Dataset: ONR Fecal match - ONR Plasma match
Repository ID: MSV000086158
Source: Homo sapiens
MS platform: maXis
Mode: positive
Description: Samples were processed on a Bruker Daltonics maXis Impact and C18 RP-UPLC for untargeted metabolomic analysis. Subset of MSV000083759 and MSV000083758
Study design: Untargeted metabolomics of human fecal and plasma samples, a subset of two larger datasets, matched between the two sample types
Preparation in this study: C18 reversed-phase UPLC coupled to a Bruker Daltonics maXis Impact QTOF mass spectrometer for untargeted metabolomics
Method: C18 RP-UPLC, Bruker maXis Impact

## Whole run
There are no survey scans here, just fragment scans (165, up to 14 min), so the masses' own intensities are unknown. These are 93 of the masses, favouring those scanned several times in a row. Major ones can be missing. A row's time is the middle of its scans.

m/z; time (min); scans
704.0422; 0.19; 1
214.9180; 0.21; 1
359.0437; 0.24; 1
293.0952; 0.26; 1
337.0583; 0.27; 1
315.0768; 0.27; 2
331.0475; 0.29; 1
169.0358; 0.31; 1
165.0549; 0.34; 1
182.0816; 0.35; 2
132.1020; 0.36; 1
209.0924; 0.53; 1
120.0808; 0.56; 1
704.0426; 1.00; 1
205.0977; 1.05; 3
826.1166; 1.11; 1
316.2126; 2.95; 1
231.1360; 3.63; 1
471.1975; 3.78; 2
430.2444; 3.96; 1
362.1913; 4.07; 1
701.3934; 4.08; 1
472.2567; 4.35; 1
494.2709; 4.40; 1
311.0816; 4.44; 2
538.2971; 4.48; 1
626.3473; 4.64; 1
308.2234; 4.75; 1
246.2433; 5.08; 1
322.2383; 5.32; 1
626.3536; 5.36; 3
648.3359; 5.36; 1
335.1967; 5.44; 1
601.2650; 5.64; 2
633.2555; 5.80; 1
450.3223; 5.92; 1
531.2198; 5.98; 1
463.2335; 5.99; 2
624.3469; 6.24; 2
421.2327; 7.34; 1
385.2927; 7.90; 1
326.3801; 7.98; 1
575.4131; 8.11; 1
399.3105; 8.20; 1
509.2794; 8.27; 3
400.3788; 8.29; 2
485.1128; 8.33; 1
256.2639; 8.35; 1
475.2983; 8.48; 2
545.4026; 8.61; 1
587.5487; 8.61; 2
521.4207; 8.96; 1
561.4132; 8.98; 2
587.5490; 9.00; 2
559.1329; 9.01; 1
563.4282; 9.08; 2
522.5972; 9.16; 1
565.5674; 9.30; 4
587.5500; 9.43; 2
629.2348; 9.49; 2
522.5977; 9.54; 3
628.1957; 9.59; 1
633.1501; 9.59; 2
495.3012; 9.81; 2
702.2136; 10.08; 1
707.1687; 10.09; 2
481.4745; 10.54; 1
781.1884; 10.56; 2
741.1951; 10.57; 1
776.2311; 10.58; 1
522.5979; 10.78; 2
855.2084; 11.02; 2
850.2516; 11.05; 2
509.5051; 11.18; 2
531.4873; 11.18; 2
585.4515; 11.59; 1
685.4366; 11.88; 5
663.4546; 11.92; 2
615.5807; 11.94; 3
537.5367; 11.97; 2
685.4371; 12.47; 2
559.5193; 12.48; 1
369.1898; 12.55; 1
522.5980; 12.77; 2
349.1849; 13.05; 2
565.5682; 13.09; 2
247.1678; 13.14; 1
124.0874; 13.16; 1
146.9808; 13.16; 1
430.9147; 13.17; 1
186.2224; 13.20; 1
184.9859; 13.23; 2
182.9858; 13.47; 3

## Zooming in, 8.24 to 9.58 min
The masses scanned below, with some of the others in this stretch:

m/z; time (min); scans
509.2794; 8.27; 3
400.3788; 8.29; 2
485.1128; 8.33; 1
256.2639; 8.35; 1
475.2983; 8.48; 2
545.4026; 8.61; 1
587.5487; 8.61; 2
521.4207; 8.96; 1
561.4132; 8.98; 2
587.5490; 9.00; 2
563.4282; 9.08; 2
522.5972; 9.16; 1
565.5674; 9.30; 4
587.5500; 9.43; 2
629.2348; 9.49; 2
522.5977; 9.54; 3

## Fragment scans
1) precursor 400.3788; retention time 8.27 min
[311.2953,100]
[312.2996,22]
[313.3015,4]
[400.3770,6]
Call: Tentatively 2-hydroxyethyl-dimethyl-(2-octadecanoyloxyethyl)azanium, CCCCCCCCCCCCCCCCCC(=O)OCC[N+](C)(C)CCO or a related isomer (C24H50NO3, [M]+).
Peaks: 311.2953 C20H39O2+ | 400.3770 C24H50NO3+ (precursor)

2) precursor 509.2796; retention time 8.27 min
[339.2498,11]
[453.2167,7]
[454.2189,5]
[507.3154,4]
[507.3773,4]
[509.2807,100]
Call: Ion formula probably C29H43NaO4P+. Another ion of the same compound would help confirm this.

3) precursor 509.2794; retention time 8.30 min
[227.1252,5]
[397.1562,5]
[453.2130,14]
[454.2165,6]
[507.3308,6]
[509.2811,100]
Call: Ion formula probably C29H43NaO4P+. Another ion of the same compound would help confirm this.

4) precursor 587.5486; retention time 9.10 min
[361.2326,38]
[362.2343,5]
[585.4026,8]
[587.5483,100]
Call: The ion is C36H72N2NaO2+. Another ion of the same compound would help confirm this.

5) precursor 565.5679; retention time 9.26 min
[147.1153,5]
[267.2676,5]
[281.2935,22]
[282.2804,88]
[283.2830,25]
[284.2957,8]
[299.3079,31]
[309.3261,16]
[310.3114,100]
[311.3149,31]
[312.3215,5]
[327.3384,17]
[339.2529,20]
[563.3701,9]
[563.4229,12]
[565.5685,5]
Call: [M+H]+ of C36H72N2O2; probably N-[2-(hexadecanoylamino)ethyl]octadecanamide, CCCCCCCCCCCCCCCCCC(=O)NCCNC(=O)CCCCCCCCCCCCCCC or a near isomer. Class: Fatty Acyls. A better scan would help confirm this.
Peaks: 267.2676 C18H35O+ | 282.2804 C18H36NO+ | 284.2957 C18H38NO+ | 309.3261 C20H41N2+ | 310.3114 C20H40NO+ | 327.3384 C20H43N2O+ | 565.5685 C36H73N2O2+ (precursor)

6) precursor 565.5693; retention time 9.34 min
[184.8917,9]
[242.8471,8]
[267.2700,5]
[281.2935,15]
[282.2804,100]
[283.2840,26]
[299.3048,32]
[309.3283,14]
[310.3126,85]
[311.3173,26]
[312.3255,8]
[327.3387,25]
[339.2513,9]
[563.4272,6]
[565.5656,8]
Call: Ion formula probably C36H73N2O2+. This spectrum alone may not be enough to confirm it.

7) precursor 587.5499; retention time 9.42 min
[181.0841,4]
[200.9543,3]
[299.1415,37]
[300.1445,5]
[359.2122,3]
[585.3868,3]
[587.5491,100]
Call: The ion is C36H72N2NaO2+. Another ion of the same compound would help confirm this.

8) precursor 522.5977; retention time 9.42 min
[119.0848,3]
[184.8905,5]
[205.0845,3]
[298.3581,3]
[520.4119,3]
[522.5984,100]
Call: Ion formula probably C36H76N+.

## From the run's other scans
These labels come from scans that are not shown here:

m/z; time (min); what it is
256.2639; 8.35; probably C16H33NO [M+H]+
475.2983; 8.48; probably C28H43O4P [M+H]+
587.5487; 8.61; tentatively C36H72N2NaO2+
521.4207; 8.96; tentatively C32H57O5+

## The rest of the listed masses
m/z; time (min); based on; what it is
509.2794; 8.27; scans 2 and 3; tentatively C29H43NaO4P+
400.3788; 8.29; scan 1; tentatively 2-hydroxyethyl-dimethyl-(2-octadecanoyloxyethyl)azanium or an isomer, C24H50NO3 [M]+, usually a lab contaminant
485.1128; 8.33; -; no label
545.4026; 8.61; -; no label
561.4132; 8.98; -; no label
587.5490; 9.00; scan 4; probably C36H72N2NaO2+
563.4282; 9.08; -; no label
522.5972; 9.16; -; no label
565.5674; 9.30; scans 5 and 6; likely N-[2-(hexadecanoylamino)ethyl]octadecanamide or an isomer, C36H72N2O2 [M+H]+, usually a lab contaminant
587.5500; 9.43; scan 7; probably C36H72N2NaO2+
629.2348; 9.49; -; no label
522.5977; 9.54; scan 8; tentatively C36H76N+